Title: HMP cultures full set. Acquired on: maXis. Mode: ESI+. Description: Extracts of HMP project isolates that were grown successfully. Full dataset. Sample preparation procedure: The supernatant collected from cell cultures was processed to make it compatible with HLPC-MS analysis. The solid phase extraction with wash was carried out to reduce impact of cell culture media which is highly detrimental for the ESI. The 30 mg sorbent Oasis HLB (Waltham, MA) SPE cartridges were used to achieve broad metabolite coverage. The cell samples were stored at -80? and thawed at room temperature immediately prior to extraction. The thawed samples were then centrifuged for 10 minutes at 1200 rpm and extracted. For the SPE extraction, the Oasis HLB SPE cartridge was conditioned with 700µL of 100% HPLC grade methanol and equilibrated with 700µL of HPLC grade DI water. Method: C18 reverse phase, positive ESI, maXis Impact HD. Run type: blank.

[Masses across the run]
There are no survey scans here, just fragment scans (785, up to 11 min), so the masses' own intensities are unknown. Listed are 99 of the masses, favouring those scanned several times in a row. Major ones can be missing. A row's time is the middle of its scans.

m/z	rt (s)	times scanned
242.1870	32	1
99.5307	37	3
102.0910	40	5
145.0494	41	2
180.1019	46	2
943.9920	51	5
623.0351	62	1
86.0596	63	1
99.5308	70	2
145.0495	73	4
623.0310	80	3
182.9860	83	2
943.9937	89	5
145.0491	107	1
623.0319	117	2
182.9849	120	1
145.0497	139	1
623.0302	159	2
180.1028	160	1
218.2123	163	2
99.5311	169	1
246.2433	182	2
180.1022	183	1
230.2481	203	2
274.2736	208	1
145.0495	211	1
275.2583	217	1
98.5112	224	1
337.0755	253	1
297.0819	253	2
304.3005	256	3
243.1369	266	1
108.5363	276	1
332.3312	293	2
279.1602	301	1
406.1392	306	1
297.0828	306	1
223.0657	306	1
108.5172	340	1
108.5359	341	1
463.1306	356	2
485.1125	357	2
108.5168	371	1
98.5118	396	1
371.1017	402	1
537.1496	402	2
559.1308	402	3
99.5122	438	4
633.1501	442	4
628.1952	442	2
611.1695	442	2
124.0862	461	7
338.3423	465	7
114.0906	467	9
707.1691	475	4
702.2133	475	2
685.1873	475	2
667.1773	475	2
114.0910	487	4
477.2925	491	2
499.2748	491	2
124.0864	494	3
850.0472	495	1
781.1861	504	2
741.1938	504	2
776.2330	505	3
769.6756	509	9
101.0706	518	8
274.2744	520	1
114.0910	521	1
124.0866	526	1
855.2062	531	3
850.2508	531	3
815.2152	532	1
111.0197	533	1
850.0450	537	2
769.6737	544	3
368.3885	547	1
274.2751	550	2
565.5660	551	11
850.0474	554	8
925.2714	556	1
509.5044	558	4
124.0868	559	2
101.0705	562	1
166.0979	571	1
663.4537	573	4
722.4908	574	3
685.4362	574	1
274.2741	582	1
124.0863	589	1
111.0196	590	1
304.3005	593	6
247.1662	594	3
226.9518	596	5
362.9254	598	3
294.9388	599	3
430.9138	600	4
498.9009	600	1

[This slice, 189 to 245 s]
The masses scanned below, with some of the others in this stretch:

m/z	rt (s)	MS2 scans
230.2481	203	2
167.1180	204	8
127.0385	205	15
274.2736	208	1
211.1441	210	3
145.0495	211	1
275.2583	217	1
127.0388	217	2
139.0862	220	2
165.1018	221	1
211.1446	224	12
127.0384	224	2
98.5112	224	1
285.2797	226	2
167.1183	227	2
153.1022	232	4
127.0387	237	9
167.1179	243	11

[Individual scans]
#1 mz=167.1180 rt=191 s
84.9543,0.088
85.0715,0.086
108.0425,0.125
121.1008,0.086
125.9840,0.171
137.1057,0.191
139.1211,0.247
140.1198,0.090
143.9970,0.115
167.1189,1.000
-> Ion formula probably C9H15N2O+.

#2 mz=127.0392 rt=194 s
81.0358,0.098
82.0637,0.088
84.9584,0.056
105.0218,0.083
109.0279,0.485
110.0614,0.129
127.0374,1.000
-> Composition C6H7O3+; not identified further. This scan alone may not settle the call. (p = 0.98).
Fragment ions: 127.0374 C6H7O3+ (precursor) | 109.0279 C6H5O2+ (loss of H2O)

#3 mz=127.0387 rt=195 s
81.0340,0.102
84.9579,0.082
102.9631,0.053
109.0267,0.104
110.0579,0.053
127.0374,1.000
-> Composition C6H7O3+; not identified further.

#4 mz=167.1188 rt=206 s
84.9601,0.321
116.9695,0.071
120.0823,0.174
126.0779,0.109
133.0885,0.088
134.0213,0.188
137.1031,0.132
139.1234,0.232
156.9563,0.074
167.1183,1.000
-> Ion formula probably C9H15N2O+. This scan alone may not settle the call.

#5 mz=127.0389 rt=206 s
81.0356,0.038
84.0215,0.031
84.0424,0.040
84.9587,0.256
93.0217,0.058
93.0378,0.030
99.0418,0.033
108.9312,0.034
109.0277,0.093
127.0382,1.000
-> Ion formula probably C6H7O3+.

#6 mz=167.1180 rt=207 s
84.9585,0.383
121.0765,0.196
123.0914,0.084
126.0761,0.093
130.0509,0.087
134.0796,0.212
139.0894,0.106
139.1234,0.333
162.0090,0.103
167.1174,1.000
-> Ion formula probably C9H15N2O+. This scan alone may not settle the call.

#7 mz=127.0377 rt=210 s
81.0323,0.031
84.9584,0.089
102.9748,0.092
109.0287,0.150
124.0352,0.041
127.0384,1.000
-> Mass differences fit CH2O2 to 81.0323. Low-mass fragments fit 109.0287 C6H5O2+. No formula scored well. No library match.

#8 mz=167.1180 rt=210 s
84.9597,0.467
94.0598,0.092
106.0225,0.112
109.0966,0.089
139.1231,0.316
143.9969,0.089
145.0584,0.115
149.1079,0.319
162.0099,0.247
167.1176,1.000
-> Ion formula probably C9H15N2O+. This scan alone may not settle the call.

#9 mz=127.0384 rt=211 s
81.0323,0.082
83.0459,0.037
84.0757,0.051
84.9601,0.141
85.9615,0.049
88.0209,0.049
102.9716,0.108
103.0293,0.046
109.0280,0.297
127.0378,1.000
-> Ion formula probably C6H7O3+. This scan alone may not settle the call.

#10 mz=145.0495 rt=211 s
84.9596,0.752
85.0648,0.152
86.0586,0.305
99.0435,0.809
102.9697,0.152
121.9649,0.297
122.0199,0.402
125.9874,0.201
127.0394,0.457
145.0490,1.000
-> Composition C6H9O4+; not identified further.

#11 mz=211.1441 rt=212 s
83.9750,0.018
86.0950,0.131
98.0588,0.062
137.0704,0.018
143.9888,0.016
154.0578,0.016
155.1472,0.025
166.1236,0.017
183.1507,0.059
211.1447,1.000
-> Composition C11H19N2O2+; not identified further.

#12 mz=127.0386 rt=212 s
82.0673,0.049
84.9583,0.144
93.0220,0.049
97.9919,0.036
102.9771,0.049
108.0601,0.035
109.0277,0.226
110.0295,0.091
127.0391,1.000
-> Composition C6H7O3+; not identified further.

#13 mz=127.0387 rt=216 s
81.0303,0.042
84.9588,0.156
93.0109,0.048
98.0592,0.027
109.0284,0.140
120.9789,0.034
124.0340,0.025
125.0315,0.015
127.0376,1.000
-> Composition C6H7O3+; not identified further. This scan alone may not settle the call.

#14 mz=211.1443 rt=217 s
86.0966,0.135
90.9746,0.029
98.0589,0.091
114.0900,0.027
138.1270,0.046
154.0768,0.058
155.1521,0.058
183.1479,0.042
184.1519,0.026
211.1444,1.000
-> [M+H]+ of C11H18N2O2; a weak lead is Cyclo(proline-leucine), CC(C)CC1NC(=O)C2CCCN2C1=O or something close to it.

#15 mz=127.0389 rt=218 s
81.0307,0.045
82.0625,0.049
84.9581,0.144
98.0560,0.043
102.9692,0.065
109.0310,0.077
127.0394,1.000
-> Ion formula probably C6H7O3+. This scan alone may not settle the call.

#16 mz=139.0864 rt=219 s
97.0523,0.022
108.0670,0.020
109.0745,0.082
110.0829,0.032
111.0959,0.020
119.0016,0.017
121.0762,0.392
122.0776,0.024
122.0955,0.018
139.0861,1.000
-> Ion C7H11N2O+, likely [M+H]+ of C7H10N2O; structure open. (p = 0.91).
Fragment ions: 139.0861 C7H11N2O+ (precursor) | 121.0762 C7H9N2+ (loss of H2O) | 109.0745 C6H9N2+ (loss of CH2O)
Structure candidates for C7H10N2O [M+H]+, most likely first: 30% 2-(3-methylpyrazin-2-yl)ethanol, Cc1nccnc1CCO | 21% 2-(6-methylpyrazin-2-yl)ethanol, Cc1cncc(CCO)n1 | 5% 2-(5-methylpyrazin-2-yl)ethanol, Cc1cnc(CCO)cn1 | 3% 3-(2-methyl-1H-imidazol-5-yl)prop-2-en-1-ol, Cc1ncc(C=CCO)[nH]1 | 41% not listed

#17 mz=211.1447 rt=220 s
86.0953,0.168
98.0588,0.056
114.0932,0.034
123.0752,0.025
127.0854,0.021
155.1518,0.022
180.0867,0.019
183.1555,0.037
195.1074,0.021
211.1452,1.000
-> Ion C11H19N2O2+, likely [M+H]+ of C11H18N2O2; structure open. (p = 0.78).
Fragment ions: 211.1452 C11H19N2O2+ (precursor) | 127.0854 C6H11N2O+ (loss of C5H8O) | 98.0588 C5H8NO+ | 86.0953 C5H12N+

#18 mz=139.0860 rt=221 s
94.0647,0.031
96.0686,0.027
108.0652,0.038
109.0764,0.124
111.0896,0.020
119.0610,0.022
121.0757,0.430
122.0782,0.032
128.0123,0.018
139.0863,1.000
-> Ion C7H11N2O+, likely [M+H]+ of C7H10N2O; structure open. (p = 0.92).
Fragment ions: 139.0863 C7H11N2O+ (precursor) | 121.0757 C7H9N2+ (loss of H2O) | 109.0764 C6H9N2+ (loss of CH2O) | 94.0647 C6H8N+ (loss of CH3NO)
Structure candidates for C7H10N2O [M+H]+, most likely first: 30% 2-(3-methylpyrazin-2-yl)ethanol, Cc1nccnc1CCO | 21% 2-(6-methylpyrazin-2-yl)ethanol, Cc1cncc(CCO)n1 | 5% 2-(5-methylpyrazin-2-yl)ethanol, Cc1cnc(CCO)cn1 | 3% 3-(2-methyl-1H-imidazol-5-yl)prop-2-en-1-ol, Cc1ncc(C=CCO)[nH]1 | 41% not listed

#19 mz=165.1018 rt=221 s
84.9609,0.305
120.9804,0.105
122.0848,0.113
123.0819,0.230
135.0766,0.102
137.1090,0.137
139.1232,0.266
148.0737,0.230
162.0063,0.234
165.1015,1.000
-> Mass differences fit NH3 to 148.0737. No formula scored well. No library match.

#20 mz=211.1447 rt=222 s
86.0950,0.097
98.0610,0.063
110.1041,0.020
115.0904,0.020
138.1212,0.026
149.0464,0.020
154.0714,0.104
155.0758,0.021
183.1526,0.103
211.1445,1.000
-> Ion formula probably C11H19N2O2+.

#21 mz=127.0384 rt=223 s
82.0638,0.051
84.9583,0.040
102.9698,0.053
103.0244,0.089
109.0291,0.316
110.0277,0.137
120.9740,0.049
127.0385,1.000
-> Ion formula probably C6H7O3+.

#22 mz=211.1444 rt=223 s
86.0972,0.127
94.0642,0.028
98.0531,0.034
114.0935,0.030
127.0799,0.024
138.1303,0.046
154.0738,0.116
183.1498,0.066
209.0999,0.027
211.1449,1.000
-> [M+H]+ of C11H18N2O2; a weak lead is Cyclo(proline-leucine), CC(C)CC1NC(=O)C2CCCN2C1=O or something close to it.

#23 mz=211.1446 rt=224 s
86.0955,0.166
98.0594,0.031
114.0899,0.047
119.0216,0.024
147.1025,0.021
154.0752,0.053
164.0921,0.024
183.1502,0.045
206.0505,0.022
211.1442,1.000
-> Ion C11H19N2O2+, likely [M+H]+ of C11H18N2O2; structure open. (p = 0.74).
Fragment ions: 211.1442 C11H19N2O2+ (precursor) | 114.0899 C6H12NO+ (loss of C5H7NO) | 98.0594 C5H8NO+ | 86.0955 C5H12N+

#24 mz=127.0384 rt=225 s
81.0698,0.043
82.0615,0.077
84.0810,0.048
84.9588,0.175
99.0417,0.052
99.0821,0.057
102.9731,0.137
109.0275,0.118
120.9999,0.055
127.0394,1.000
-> Mass differences fit H2O to 109.0275. No formula scored well. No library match.

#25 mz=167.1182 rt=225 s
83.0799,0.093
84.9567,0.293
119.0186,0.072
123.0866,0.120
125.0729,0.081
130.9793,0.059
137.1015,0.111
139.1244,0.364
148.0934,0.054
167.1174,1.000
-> Ion formula probably C9H15N2O+. This scan alone may not settle the call.

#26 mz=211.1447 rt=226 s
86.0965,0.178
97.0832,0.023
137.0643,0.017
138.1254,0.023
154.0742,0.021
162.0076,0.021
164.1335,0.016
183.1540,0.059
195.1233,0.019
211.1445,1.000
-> Ion C11H19N2O2+, likely [M+H]+ of C11H18N2O2; structure open. (p = 0.78).
Fragment ions: 211.1445 C11H19N2O2+ (precursor) | 195.1233 C11H17NO2+• | 154.0742 C7H10N2O2+• | 86.0965 C5H12N+
Structure candidates for C11H18N2O2 [M+H]+, most likely first: 5% Cyclo(proline-leucine), CC(C)CC1NC(=O)C2CCCN2C1=O | 5% CCCCC1NC(=O)C2CCCN2C1=O | 90% not listed

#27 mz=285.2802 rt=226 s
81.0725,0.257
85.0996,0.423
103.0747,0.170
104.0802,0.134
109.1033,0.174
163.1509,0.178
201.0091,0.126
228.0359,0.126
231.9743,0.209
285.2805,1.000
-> Ion formula probably C18H37O2+. Much of the strong signal is not assigned to this ion.

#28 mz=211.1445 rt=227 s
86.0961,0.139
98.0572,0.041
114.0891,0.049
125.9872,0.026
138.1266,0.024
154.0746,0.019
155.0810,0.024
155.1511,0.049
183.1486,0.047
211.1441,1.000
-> [M+H]+ of C11H18N2O2; a weak lead is Cyclo(proline-leucine), CC(C)CC1NC(=O)C2CCCN2C1=O or something close to it.

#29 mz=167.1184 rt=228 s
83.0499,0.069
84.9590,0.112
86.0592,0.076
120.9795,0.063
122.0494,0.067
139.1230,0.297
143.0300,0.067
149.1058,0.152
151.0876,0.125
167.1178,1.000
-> Ion C9H15N2O+, likely [M+H]+ of C9H14N2O; structure open.

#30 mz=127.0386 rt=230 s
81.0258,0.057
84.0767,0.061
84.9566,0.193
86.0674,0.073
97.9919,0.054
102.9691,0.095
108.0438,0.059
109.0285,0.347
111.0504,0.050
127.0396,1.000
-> Ion formula probably C6H7O3+. This scan alone may not settle the call.

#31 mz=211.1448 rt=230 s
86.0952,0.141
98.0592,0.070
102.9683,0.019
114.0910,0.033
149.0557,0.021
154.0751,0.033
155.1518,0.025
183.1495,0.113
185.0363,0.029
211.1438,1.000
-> [M+H]+ of C11H18N2O2; a weak lead is Cyclo(proline-leucine), CC(C)CC1NC(=O)C2CCCN2C1=O or something close to it. (p = 0.56). Class: Carboxylic acids and derivatives.
Fragment ions: 211.1438 C11H19N2O2+ (precursor) | 183.1495 C10H19N2O+ (loss of CO) | 114.0910 C6H12NO+ (loss of C5H7NO) | 98.0592 C5H8NO+ | 86.0952 C5H12N+

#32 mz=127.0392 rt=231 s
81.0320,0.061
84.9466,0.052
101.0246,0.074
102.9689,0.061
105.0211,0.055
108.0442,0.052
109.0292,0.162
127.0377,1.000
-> Composition C6H7O3+; not identified further.

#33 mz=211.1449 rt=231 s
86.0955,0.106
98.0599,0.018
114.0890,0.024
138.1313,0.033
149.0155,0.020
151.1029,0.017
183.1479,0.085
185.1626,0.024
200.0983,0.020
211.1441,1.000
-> [M+H]+ of C11H18N2O2; a weak lead is Cyclo(proline-leucine), CC(C)CC1NC(=O)C2CCCN2C1=O or something close to it.

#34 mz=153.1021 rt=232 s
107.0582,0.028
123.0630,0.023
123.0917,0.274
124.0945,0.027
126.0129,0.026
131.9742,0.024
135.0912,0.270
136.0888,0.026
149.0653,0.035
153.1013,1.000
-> Ion formula probably C8H13N2O+. This scan alone may not settle the call. (p = 0.70).
Fragment ions: 153.1013 C8H13N2O+ (precursor) | 135.0912 C8H11N2+ (loss of H2O) | 123.0917 C7H11N2+ (loss of CH2O)

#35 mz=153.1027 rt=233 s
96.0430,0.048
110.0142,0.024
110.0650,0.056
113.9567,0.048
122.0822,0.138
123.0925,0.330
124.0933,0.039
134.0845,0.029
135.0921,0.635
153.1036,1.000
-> Mass differences fit H2O to 135.0921, CH2O to 123.0925. Tentative formulas, best first: C8H13N2O+ 0.92. If right, neutral C8H12N2O, [M+H]+. Under C8H13N2O+: peaks explained: 135.0921 C8H11N2+, 123.0925 C7H11N2+, 96.0430 C5H6NO+. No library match.

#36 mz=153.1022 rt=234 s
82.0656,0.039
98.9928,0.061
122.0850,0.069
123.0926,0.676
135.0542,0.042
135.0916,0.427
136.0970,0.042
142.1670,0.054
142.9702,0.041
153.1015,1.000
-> Ion C8H13N2O+, likely [M+H]+ of C8H12N2O; structure open. (p = 0.94).
Fragment ions: 153.1015 C8H13N2O+ (precursor) | 135.0916 C8H11N2+ (loss of H2O) | 123.0926 C7H11N2+ (loss of CH2O) | 82.0656 C5H8N+ (loss of C3H5NO)

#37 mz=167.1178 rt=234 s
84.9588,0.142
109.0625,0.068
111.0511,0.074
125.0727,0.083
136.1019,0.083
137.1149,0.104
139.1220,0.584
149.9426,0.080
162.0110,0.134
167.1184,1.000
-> Ion C9H15N2O+, likely [M+H]+ of C9H14N2O; structure open.

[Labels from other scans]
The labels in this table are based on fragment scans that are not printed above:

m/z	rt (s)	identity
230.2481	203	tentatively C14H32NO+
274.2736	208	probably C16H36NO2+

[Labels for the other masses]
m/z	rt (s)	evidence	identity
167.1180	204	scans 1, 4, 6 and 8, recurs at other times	tentatively C9H15N2O+ (perhaps background, or a peak's tail)
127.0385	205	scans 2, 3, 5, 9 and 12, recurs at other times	probably C6H7O3+ (perhaps background, or a peak's tail)
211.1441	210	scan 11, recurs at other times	probably C11H19N2O2+ (perhaps background, or a peak's tail)
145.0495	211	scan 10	probably C6H9O4+
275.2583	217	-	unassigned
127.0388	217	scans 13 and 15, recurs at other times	probably C6H7O3+ (perhaps background, or a peak's tail)
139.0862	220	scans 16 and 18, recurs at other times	probably C7H10N2O [M+H]+ (perhaps background, or a peak's tail)
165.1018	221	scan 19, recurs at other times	unassigned (perhaps background, or a peak's tail)
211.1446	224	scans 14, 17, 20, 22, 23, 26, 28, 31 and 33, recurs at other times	tentatively Cyclo(proline-leucine) or an isomer, C11H18N2O2 [M+H]+ (perhaps background, or a peak's tail)
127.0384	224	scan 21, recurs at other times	tentatively C6H7O3+ (perhaps background, or a peak's tail)
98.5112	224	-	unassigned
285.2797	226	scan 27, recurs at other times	tentatively C18H37O2+ (the spectrum may be mixed) (perhaps background, or a peak's tail)
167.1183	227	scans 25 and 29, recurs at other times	probably C9H14N2O [M+H]+ (perhaps background, or a peak's tail)
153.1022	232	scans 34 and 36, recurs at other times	probably C8H12N2O [M+H]+ (perhaps background, or a peak's tail)
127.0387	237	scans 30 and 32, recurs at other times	tentatively C6H7O3+ (perhaps background, or a peak's tail)
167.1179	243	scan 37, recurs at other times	probably C9H14N2O [M+H]+ (perhaps background, or a peak's tail)